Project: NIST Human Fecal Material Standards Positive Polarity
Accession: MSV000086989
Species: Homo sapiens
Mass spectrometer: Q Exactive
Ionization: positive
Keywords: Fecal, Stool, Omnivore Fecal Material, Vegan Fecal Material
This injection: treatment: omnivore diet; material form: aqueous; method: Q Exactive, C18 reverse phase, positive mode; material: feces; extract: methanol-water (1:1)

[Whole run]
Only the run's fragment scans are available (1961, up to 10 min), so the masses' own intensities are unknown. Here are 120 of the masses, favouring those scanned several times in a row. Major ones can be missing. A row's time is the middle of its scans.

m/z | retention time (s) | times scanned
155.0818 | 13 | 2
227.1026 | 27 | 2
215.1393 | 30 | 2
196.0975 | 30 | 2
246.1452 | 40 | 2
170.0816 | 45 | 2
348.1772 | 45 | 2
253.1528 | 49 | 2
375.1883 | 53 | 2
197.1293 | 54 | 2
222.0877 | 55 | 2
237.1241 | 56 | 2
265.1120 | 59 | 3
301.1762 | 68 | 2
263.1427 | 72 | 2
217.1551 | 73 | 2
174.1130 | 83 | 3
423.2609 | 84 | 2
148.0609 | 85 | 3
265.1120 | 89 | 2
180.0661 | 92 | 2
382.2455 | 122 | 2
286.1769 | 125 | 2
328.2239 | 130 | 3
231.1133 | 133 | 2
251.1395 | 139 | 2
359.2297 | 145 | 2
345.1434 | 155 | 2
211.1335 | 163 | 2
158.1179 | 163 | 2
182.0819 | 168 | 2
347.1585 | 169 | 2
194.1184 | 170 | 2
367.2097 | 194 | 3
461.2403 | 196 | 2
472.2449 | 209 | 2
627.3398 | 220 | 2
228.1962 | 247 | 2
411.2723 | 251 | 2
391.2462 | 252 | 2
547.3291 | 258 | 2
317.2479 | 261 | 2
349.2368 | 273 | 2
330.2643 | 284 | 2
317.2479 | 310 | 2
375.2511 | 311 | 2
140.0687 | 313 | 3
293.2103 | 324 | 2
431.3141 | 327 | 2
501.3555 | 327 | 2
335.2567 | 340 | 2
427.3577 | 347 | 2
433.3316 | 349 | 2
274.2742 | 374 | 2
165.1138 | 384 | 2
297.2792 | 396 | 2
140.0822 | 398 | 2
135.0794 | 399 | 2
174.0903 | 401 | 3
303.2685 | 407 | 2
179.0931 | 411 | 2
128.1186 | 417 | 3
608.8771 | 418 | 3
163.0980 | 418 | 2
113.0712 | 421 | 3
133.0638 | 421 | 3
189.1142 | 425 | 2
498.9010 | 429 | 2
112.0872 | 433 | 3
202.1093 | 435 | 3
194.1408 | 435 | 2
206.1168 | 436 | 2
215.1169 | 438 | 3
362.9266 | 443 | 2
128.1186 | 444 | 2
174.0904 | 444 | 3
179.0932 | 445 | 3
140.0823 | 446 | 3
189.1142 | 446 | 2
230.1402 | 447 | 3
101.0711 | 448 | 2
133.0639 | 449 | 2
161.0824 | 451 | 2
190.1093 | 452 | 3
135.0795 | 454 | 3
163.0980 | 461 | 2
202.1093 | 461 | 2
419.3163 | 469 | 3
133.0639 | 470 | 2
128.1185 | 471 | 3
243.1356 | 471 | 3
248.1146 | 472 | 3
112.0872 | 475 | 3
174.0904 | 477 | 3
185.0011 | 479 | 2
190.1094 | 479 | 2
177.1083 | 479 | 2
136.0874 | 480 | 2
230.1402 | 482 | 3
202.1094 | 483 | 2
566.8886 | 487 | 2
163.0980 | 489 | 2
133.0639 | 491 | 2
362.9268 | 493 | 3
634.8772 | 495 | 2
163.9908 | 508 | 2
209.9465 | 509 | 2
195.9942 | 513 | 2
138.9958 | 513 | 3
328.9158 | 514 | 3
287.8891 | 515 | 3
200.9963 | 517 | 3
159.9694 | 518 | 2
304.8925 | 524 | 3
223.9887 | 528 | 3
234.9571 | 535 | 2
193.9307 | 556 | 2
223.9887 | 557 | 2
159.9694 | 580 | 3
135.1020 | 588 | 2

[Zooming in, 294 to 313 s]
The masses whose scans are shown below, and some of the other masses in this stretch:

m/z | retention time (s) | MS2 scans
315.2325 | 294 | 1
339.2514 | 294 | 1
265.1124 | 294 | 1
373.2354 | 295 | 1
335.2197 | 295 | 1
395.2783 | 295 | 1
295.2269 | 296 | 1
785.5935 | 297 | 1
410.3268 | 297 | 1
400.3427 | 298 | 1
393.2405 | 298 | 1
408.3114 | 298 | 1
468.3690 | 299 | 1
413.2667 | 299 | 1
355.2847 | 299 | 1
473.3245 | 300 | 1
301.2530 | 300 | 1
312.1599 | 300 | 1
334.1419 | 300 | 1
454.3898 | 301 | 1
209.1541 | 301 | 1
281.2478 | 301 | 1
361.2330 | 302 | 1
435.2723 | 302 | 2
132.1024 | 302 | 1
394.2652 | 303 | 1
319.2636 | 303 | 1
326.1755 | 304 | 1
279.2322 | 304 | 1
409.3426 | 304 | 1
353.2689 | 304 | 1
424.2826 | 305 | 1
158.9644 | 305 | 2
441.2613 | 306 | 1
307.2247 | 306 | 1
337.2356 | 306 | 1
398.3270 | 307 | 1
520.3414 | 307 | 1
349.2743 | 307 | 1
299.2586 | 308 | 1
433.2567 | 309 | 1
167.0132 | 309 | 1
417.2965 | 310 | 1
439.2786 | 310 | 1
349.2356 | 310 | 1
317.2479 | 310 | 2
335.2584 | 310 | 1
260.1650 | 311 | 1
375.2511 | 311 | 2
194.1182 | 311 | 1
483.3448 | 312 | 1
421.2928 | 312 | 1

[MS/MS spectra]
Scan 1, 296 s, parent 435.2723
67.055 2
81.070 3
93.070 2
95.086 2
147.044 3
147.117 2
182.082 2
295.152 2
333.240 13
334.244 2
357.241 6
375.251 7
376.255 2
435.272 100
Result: Ion C23H40NaO6+, likely [M+Na]+ of C23H40O6; structure open.
Peak assignments:
  67.055 = C5H7+
  81.070 = C6H9+
  93.070 = C7H9+
  95.086 = C7H11+
  147.044 = C9H7O2+
  147.117 = C11H15+
  295.152 = C14H24NaO5+
  333.240 = C19H34NaO3+
  357.241 = C21H34NaO3+
  375.251 = C21H36NaO4+
  435.272 = C23H40NaO6+ (precursor)

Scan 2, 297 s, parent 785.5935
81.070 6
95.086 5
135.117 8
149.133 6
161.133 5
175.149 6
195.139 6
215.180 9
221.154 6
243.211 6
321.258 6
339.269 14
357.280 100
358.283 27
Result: Composition C48H81O8+; not identified further. Class: Steroids and steroid derivatives.
Peak assignments:
  81.070 = C6H9+
  95.086 = C7H11+
  135.117 = C10H15+
  149.133 = C11H17+
  161.133 = C12H17+
  175.149 = C13H19+
  195.139 = C12H19O2+
  215.180 = C16H23+
  221.154 = C14H21O2+
  243.211 = C18H27+
  321.258 = C24H33+
  339.269 = C24H35O+
  357.280 = C24H37O2+

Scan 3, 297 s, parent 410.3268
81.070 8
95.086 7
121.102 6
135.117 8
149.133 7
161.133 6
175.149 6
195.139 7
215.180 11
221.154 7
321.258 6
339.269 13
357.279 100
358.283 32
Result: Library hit: Deoxycholic acid; C24H40O4; [M+NH4]+; CC(CCC(=O)O)C1CCC2C3CCC4CC(O)CCC4(C)C3CC(O)C12C. The spectrum does not separate it from ChenoDeoxyCholic acid (CC(CCC(=O)O)C1CCC2C3C(O)CC4CC(O)CCC4(C)C3CCC12C).
Peak assignments:
  81.070 = C6H9+
  95.086 = C7H11+
  121.102 = C9H13+
  135.117 = C10H15+
  149.133 = C11H17+
  161.133 = C12H17+
  175.149 = C13H19+
  195.139 = C12H19O2+
  215.180 = C16H23+
  221.154 = C14H21O2+
  321.258 = C24H33+
  339.269 = C24H35O+
  357.279 = C24H37O2+

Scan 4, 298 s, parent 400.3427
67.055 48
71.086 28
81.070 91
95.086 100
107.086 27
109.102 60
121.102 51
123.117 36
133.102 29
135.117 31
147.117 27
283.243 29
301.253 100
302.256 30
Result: Composition C23H46NO4+; not identified further.
Peak assignments:
  67.055 = C5H7+
  71.086 = C5H11+
  81.070 = C6H9+
  95.086 = C7H11+
  107.086 = C8H11+
  109.102 = C8H13+
  121.102 = C9H13+
  123.117 = C9H15+
  133.102 = C10H13+
  135.117 = C10H15+
  147.117 = C11H15+
  283.243 = C21H31+
  301.253 = C21H33O+

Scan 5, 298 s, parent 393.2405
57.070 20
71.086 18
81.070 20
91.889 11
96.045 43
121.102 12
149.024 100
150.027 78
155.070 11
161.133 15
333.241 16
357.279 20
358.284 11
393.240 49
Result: Best ion formula, uncertain: C21H38KO4+. This ion alone may not settle the call.

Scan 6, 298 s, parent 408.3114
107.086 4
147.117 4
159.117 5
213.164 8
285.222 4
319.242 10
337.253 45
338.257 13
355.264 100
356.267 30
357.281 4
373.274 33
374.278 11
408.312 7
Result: Tentatively 7alpha-hydroxy-3-oxo-5beta-cholan-24-oate, CC(CCC(=O)O)C1CCC2C3C(O)CC4CC(=O)CCC4(C)C3CCC12C or a related isomer (C24H38O4, [M+NH4]+). Class: Steroids and steroid derivatives.
Possible structures for C24H38O4 [M+NH4]+ (probability):
  7alpha-hydroxy-3-oxo-5beta-cholan-24-oate, CC(CCC(=O)O)C1CCC2C3C(O)CC4CC(=O)CCC4(C)C3CCC12C (0.42)
  12alpha-hydroxy-3-oxo-5beta-cholan-24-oate, CC(CCC(=O)O)C1CCC2C3CCC4CC(=O)CCC4(C)C3CC(O)C12C (0.24)
  3beta-Hydroxy-11-oxo-5beta-cholan-24-oic Acid, CC(CCC(=O)O)C1CCC2C3CCC4CC(O)CCC4(C)C3C(=O)CC12C (0.06)
  CC(CCC(=O)O)C1CCC2C3CC(=O)C4CC(O)CCC4(C)C3CCC12C (0.05)
  none of these (0.23)
Peak assignments:
  107.086 = C8H11+
  147.117 = C11H15+
  159.117 = C12H15+
  213.164 = C16H21+
  319.242 = C24H31+
  337.253 = C24H33O+
  355.264 = C24H35O2+
  373.274 = C24H37O3+
  408.312 = C24H42NO4+ (precursor)

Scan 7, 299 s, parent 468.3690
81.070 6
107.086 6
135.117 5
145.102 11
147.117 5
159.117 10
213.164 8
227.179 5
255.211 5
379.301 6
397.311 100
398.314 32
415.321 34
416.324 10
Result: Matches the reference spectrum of trihydroxycholestanoic acid. Formula C27H46O5, ion [M+NH4]+, structure CC(CCCC(C)C1CCC2C3C(O)CC4CC(O)CCC4(C)C3CC(O)C12C)C(=O)O. Class: Lipids and lipid-like molecules / Steroids and steroid derivatives.
Peak assignments:
  81.070 = C6H9+
  107.086 = C8H11+
  135.117 = C10H15+
  145.102 = C11H13+
  147.117 = C11H15+
  159.117 = C12H15+
  213.164 = C16H21+
  227.179 = C17H23+
  255.211 = C19H27+
  379.301 = C27H39O+
  397.311 = C27H41O2+
  415.321 = C27H43O3+

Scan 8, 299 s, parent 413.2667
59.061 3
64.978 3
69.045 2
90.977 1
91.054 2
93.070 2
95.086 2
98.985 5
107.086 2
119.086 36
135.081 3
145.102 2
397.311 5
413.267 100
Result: Comes out with scan 6, and together they fit one molecule, C24H38O4, as [M+NH4]+ there and [M+Na]+ here. Tentatively 7alpha-hydroxy-3-oxo-5beta-cholan-24-oate, CC(CCC(=O)O)C1CCC2C3C(O)CC4CC(=O)CCC4(C)C3CCC12C or a related isomer (C24H38O4, [M+Na]+).
Possible structures for C24H38O4 [M+Na]+ (probability):
  7alpha-hydroxy-3-oxo-5beta-cholan-24-oate, CC(CCC(=O)O)C1CCC2C3C(O)CC4CC(=O)CCC4(C)C3CCC12C (0.42)
  12alpha-hydroxy-3-oxo-5beta-cholan-24-oate, CC(CCC(=O)O)C1CCC2C3CCC4CC(=O)CCC4(C)C3CC(O)C12C (0.07)
  CC(CCC(=O)O)C1CCC2C3CC(=O)C4CC(O)CCC4(C)C3CCC12C (0.06)
  none of these (0.45)
Peak assignments:
  91.054 = C7H7+
  93.070 = C7H9+
  95.086 = C7H11+
  107.086 = C8H11+
  119.086 = C9H11+
  135.081 = C9H11O+
  145.102 = C11H13+
  413.267 = C24H38NaO4+ (precursor)

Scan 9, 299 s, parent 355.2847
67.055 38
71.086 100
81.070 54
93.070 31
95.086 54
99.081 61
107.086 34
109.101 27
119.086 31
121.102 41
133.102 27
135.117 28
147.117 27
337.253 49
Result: Ion C21H39O4+, likely [M+H]+ of C21H38O4; structure open.
Peak assignments:
  67.055 = C5H7+
  71.086 = C5H11+
  81.070 = C6H9+
  93.070 = C7H9+
  95.086 = C7H11+
  99.081 = C6H11O+
  107.086 = C8H11+
  109.101 = C8H13+
  119.086 = C9H11+
  121.102 = C9H13+
  133.102 = C10H13+
  135.117 = C10H15+
  147.117 = C11H15+

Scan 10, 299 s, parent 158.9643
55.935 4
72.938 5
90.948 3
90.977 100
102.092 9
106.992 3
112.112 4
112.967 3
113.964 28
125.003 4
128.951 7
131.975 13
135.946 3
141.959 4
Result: Reads as salt cluster ion.

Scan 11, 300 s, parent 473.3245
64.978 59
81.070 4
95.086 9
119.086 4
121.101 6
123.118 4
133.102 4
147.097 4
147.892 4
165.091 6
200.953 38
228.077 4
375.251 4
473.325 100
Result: Elutes with scan 7, and the two masses fit one molecule, C27H46O5, as [M+NH4]+ there and [M+Na]+ here. So this ion is probably C27H46NaO5+.

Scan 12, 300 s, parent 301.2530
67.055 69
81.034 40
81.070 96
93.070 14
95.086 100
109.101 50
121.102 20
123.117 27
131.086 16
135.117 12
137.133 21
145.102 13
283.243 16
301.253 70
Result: Composition C21H33O+; not identified further.
Peak assignments:
  67.055 = C5H7+
  81.034 = C5H5O+
  81.070 = C6H9+
  93.070 = C7H9+
  95.086 = C7H11+
  109.101 = C8H13+
  121.102 = C9H13+
  123.117 = C9H15+
  131.086 = C10H11+
  135.117 = C10H15+
  137.133 = C10H17+
  145.102 = C11H13+
  283.243 = C21H31+
  301.253 = C21H33O+ (precursor)

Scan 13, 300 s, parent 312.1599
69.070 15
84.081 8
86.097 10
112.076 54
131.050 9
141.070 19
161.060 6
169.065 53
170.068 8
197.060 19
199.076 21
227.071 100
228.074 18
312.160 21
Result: [M+H]+ of C19H21NO3, probably Piperettine, O=C(C=CC=CC=Cc1ccc2c(c1)OCO2)N1CCCCC1. Class: Benzodioxoles.
Possible structures for C19H21NO3 [M+H]+ (probability):
  Piperettine, O=C(C=CC=CC=Cc1ccc2c(c1)OCO2)N1CCCCC1 (0.72)
  none of these (0.28)
Peak assignments:
  69.070 = C5H9+
  84.081 = C5H10N+ tetrahydropyridinium (piperidine type)
  86.097 = C5H12N+ (*N1CCCCC1)
  112.076 = C6H10NO+ (*C(=O)N1CCCCC1)
  131.050 = C9H7O+
  141.070 = C11H9+
  161.060 = C10H9O2+
  169.065 = C12H9O+
  197.060 = C13H9O2+
  199.076 = C13H11O2+ (*C=CC=CC=Cc1ccc2c(c1)OCO2)
  227.071 = C14H11O3+ (*C(=O)C=CC=CC=Cc1ccc2c(c1)OCO2)
  312.160 = C19H22NO3+ (precursor)

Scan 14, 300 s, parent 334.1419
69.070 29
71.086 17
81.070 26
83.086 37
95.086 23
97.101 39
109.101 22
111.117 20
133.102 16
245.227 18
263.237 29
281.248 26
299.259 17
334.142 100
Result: Comes out with scan 13, and the two masses fit one molecule, C19H21NO3, as [M+H]+ there and [M+Na]+ here. From this scan alone: Low-mass fragments fit 133.102 C10H13+, 111.117 C8H15+, 109.101 C8H13+, 97.101 C7H13+, 95.086 C7H11+, 83.086 C6H11+, 81.070 C6H9+, 71.086 C5H11+, 69.070 C5H9+. No formula scored well. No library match.

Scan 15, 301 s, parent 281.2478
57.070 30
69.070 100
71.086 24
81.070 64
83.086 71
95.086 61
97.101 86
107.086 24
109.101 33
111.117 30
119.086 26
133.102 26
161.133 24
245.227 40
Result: Composition C18H33O2+; not identified further.
Peak assignments:
  57.070 = C4H9+
  69.070 = C5H9+
  71.086 = C5H11+
  81.070 = C6H9+
  83.086 = C6H11+
  95.086 = C7H11+
  97.101 = C7H13+
  107.086 = C8H11+
  109.101 = C8H13+
  111.117 = C8H15+
  119.086 = C9H11+
  133.102 = C10H13+
  245.227 = C18H29+

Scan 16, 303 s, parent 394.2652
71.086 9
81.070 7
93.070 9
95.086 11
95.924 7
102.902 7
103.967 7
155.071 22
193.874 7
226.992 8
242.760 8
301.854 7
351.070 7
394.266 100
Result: Best ion formula, uncertain: C21H38NaO5+. What was isolated is the M+1 isotope of that ion.

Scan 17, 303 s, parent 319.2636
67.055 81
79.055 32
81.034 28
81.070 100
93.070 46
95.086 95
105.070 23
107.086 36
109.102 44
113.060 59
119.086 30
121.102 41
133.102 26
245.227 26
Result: Elutes with scan 9, and together they fit one molecule, C21H38O4, as [M+H]+ there and [M+H-2H2O]+ here. The ion is then C21H35O2+.
Peak assignments:
  67.055 = C5H7+
  79.055 = C6H7+
  81.034 = C5H5O+
  81.070 = C6H9+
  93.070 = C7H9+
  95.086 = C7H11+
  105.070 = C8H9+
  107.086 = C8H11+
  109.102 = C8H13+
  113.060 = C6H9O2+
  119.086 = C9H11+
  121.102 = C9H13+
  133.102 = C10H13+
  245.227 = C18H29+

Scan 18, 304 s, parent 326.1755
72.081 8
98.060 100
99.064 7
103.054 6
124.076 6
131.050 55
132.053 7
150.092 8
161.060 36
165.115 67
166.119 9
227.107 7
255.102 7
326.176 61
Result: [M+H]+ of C20H23NO3, probably O=C(C=CC=CCCC=Cc1ccc2c(c1)OCO2)N1CCCC1. Class: Benzodioxoles.
Possible structures for C20H23NO3 [M+H]+ (probability):
  O=C(C=CC=CCCC=Cc1ccc2c(c1)OCO2)N1CCCC1 (0.71)
  none of these (0.29)
Peak assignments:
  72.081 = C4H10N+ (*N1CCCC1)
  98.060 = C5H8NO+ (*C(=O)N1CCCC1)
  103.054 = C8H7+
  124.076 = C7H10NO+ (*C=CC(=O)N1CCCC1)
  131.050 = C9H7O+
  150.092 = C9H12NO+ (*C=CC=CC(=O)N1CCCC1)
  161.060 = C10H9O2+ (*CC=Cc1ccc2c(c1)OCO2)
  165.115 = C10H15NO+•
  227.107 = C15H15O2+ (*C=CC=CCCC=Cc1ccc2c(c1)OCO2)
  255.102 = C16H15O3+ (*C(=O)C=CC=CCCC=Cc1ccc2c(c1)OCO2)
  326.176 = C20H24NO3+ (precursor)

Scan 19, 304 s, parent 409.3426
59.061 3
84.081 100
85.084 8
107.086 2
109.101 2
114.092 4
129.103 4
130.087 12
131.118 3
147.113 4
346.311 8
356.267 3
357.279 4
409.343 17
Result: Level 3: C24H44N2O3 | [M+H]+ | FA 18:2 amide of lysine or isomer. Belongs to N-acyl amide.
Peak assignments:
  84.081 = C5H10N+
  107.086 = C8H11+
  109.101 = C8H13+
  129.103 = C6H13N2O+
  130.087 = C6H12NO2+
  147.113 = C6H15N2O2+
  346.311 = C23H40NO+
  409.343 = C24H45N2O3+ (precursor)

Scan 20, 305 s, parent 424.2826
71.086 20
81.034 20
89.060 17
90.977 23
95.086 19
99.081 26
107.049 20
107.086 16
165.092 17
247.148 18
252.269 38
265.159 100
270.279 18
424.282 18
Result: Ion C20H43NO6P+, likely [M+H]+ of C20H42NO6P; structure open. Class: Glycerophospholipids. This scan alone may not settle the call.
Peak assignments:
  71.086 = C5H11+
  81.034 = C5H5O+
  89.060 = C4H9O2+
  95.086 = C7H11+
  99.081 = C6H11O+
  107.049 = C7H7O+
  107.086 = C8H11+
  165.092 = C10H13O2+
  252.269 = C17H34N+
  270.279 = C17H36NO+
  424.282 = C20H43NO6P+ (precursor)

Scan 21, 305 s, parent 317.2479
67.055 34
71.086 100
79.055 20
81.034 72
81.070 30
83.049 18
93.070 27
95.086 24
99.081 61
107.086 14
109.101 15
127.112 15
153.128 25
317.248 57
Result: Low-mass fragments fit 153.128 C10H17O+, 127.112 C8H15O+, 109.101 C8H13+, 107.086 C8H11+, 99.081 C6H11O+, 95.086 C7H11+, 93.070 C7H9+, 83.049 C5H7O+, 81.070 C6H9+, 81.034 C5H5O+, 79.055 C6H7+, 71.086 C5H11+, 67.055 C5H7+. No formula scored well. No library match.

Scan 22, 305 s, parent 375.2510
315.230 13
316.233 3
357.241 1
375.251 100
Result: Ion C21H36NaO4+, likely [M+Na]+ of C21H36O4; structure open.
Peak assignments:
  315.230 = C19H32NaO2+
  357.241 = C21H34NaO3+
  375.251 = C21H36NaO4+ (precursor)

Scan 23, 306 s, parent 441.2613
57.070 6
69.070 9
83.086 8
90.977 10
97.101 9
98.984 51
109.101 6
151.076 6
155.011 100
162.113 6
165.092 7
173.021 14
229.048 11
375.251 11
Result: Tentatively the lipid LPG O-14:1 (C20H41O8P, [M+H]+).
Peak assignments:
  57.070 = C4H9+
  69.070 = C5H9+
  83.086 = C6H11+
  97.101 = C7H13+
  98.984 = H4O4P+
  109.101 = C8H13+
  151.076 = C9H11O2+
  155.011 = C3H8O5P+
  165.092 = C10H13O2+
  173.021 = C3H10O6P+
  229.048 = C6H14O7P+

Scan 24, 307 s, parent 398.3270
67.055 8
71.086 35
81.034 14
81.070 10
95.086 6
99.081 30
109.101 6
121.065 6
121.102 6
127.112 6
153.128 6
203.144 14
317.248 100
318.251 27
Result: Composition C23H44NO4+; not identified further.
Peak assignments:
  67.055 = C5H7+
  71.086 = C5H11+
  81.034 = C5H5O+
  81.070 = C6H9+
  95.086 = C7H11+
  99.081 = C6H11O+
  109.101 = C8H13+
  121.065 = C8H9O+
  121.102 = C9H13+
  127.112 = C8H15O+
  153.128 = C10H17O+
  203.144 = C14H19O+
  317.248 = C21H33O2+

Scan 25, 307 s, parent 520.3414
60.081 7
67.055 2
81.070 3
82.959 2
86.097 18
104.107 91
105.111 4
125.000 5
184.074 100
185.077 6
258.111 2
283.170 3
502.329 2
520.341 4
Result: Level 3: LPC 18:2 | C26H50NO7P | [M+H]+.
Peak assignments:
  60.081 = C3H10N+
  86.097 = C5H12N+
  104.107 = C5H14NO+
  125.000 = C2H6O4P+
  184.074 = C5H15NO4P+
  520.341 = C26H51NO7P+ (precursor)

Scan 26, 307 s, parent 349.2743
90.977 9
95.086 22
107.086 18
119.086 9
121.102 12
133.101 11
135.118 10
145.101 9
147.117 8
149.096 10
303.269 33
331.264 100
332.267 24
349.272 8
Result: Composition C22H37O3+; not identified further.
Peak assignments:
  95.086 = C7H11+
  107.086 = C8H11+
  119.086 = C9H11+
  121.102 = C9H13+
  133.101 = C10H13+
  135.118 = C10H15+
  145.101 = C11H13+
  147.117 = C11H15+
  149.096 = C10H13O+
  303.269 = C21H35O+
  331.264 = C22H35O2+
  349.272 = C22H37O3+ (precursor)

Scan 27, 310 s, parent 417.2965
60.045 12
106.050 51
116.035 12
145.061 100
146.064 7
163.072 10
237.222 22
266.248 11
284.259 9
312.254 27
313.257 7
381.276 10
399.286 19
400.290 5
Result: Ion C21H41N2O6+, likely [M+H]+ of C21H40N2O6; structure open. Class: Carboxylic acids and derivatives.
Possible structures for C21H40N2O6 [M+H]+ (probability):
  CCCCCCCCCCCCCC(O)CC(=O)NCC(=O)NC(CO)C(=O)O (in silico) (0.15)
  CC(C)CCCCCCCCCCC(O)CC(=O)NCC(=O)NC(CO)C(=O)O (in silico) (0.06)
  none of these (0.79)
Peak assignments:
  60.045 = C2H6NO+
  106.050 = C3H8NO3+
  116.035 = C4H6NO3+
  145.061 = C5H9N2O3+
  163.072 = C5H11N2O4+
  237.222 = C16H29O+
  266.248 = C17H32NO+
  284.259 = C17H34NO2+
  312.254 = C18H34NO3+
  381.276 = C21H37N2O4+
  399.286 = C21H39N2O5+

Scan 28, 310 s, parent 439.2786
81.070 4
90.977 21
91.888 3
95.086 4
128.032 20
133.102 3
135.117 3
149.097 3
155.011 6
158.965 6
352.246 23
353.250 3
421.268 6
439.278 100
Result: Elutes with scan 27, and the two masses fit one molecule, C21H40N2O6, as [M+H]+ there and [M+Na]+ here. That would make the ion C21H40N2NaO6+.
Peak assignments:
  81.070 = C6H9+
  95.086 = C7H11+
  128.032 = C3H7NNaO3+
  133.102 = C10H13+
  135.117 = C10H15+
  149.097 = C10H13O+
  352.246 = C18H35NNaO4+
  421.268 = C21H38N2NaO5+
  439.278 = C21H40N2NaO6+ (precursor)

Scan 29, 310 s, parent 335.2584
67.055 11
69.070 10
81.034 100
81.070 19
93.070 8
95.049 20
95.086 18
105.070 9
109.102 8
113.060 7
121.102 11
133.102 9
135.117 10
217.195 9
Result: Composition C21H35O3+; not identified further.
Peak assignments:
  67.055 = C5H7+
  69.070 = C5H9+
  81.034 = C5H5O+
  81.070 = C6H9+
  93.070 = C7H9+
  95.049 = C6H7O+
  95.086 = C7H11+
  105.070 = C8H9+
  109.102 = C8H13+
  113.060 = C6H9O2+
  121.102 = C9H13+
  133.102 = C10H13+
  135.117 = C10H15+
  217.195 = C16H25+

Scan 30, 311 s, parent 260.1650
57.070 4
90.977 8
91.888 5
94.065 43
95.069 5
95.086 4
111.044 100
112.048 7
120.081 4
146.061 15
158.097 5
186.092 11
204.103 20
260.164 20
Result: Ion C16H22NO2+, likely [M+H]+ of C16H21NO2; structure open.
Peak assignments:
  57.070 = C4H9+
  94.065 = C6H8N+
  111.044 = C6H7O2+
  146.061 = C9H8NO+
  158.097 = C11H12N+
  186.092 = C12H12NO+
  204.103 = C12H14NO2+
  260.164 = C16H22NO2+ (precursor)

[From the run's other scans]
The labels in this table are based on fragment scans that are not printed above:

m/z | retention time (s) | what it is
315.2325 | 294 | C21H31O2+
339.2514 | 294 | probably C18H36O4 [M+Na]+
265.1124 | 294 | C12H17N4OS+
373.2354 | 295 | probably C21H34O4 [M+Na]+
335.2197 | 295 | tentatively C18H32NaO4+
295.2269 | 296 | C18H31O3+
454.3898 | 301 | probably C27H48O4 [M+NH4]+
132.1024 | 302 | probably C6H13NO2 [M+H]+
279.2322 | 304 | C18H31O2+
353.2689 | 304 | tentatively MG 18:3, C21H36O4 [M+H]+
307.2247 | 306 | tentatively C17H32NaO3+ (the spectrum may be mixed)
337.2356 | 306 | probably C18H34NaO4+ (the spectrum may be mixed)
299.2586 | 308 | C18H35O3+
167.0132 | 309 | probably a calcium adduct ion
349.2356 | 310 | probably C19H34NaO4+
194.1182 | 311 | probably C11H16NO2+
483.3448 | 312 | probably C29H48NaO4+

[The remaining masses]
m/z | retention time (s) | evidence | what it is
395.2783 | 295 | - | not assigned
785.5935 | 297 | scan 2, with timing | probably [2M+H]+ of the molecule that gives 410.3268 (putatively Deoxycholic acid or an isomer)
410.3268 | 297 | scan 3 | putatively Deoxycholic acid or an isomer, C24H40O4 [M+NH4]+
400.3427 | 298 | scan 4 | C23H46NO4+
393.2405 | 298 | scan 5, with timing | probably [M+K]+ of the molecule that gives 355.2847 (C21H38O4)
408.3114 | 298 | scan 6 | tentatively 7alpha-hydroxy-3-oxo-5beta-cholan-24-oate or an isomer, C24H38O4 [M+NH4]+
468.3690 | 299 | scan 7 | putatively trihydroxycholestanoic acid, C27H46O5 [M+NH4]+
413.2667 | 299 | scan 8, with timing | probably [M+Na]+ of the molecule that gives 408.3114 (tentatively 7alpha-hydroxy-3-oxo-5beta-cholan-24-oate or an isomer)
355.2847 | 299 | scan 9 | probably C21H38O4 [M+H]+
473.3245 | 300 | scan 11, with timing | probably [M+Na]+ of the molecule that gives 468.3690 (putatively trihydroxycholestanoic acid)
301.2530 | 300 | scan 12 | C21H33O+
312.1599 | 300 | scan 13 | likely Piperettine, C19H21NO3 [M+H]+
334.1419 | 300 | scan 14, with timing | probably [M+Na]+ of the molecule that gives 312.1599 (likely Piperettine)
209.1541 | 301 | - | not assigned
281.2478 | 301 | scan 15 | C18H33O2+
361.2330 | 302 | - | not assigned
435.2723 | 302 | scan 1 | probably C23H40O6 [M+Na]+
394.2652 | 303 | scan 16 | perhaps an isotope peak of C21H38NaO5+
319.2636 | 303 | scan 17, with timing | probably [M+H-2H2O]+ of the molecule that gives 355.2847 (C21H38O4)
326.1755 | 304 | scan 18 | likely O=C(C=CC=CCCC=Cc1ccc2c(c1)OCO2)N1CCCC1, C20H23NO3 [M+H]+
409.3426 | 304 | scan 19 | tentatively FA 18:2 amide of lysine or an isomer, C24H44N2O3 [M+H]+
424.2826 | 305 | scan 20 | probably C20H42NO6P [M+H]+
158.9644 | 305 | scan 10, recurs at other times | probably a salt cluster ion (perhaps background, or a peak's tail)
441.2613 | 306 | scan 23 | tentatively LPG O-14:1, C20H41O8P [M+H]+
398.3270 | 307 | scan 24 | C23H44NO4+
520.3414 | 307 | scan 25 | LPC 18:2, C26H50NO7P [M+H]+
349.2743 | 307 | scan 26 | C22H37O3+
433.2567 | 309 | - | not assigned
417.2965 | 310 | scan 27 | probably C21H40N2O6 [M+H]+
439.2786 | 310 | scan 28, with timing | probably [M+Na]+ of the molecule that gives 417.2965 (C21H40N2O6)
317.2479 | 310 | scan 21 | not assigned
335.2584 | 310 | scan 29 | C21H35O3+
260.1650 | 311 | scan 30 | probably C16H21NO2 [M+H]+
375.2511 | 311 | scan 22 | probably C21H36O4 [M+Na]+
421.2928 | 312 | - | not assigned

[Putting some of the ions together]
- At 297 s, 2 masses probably come from one molecule, putatively Deoxycholic acid or an isomer (C24H40O4): 410.3268 [M+NH4]+ and 785.5935 [2M+H]+.
- At 298 s, 2 masses probably come from one molecule, tentatively 7alpha-hydroxy-3-oxo-5beta-cholan-24-oate or an isomer (C24H38O4): 408.3114 [M+NH4]+ and 413.2667 [M+Na]+.
- At 299 s, 2 masses probably come from one molecule, putatively trihydroxycholestanoic acid (C27H46O5): 468.3690 [M+NH4]+ and 473.3245 [M+Na]+.
- At 299 s, 3 masses probably come from one molecule, C21H38O4: 355.2847 [M+H]+, 393.2405 [M+K]+ and 319.2636 [M+H-2H2O]+.
- At 300 s, 2 masses probably come from one molecule, likely Piperettine (C19H21NO3): 312.1599 [M+H]+ and 334.1419 [M+Na]+.
- At 310 s, 2 masses probably come from one molecule, C21H40N2O6: 417.2965 [M+H]+ and 439.2786 [M+Na]+.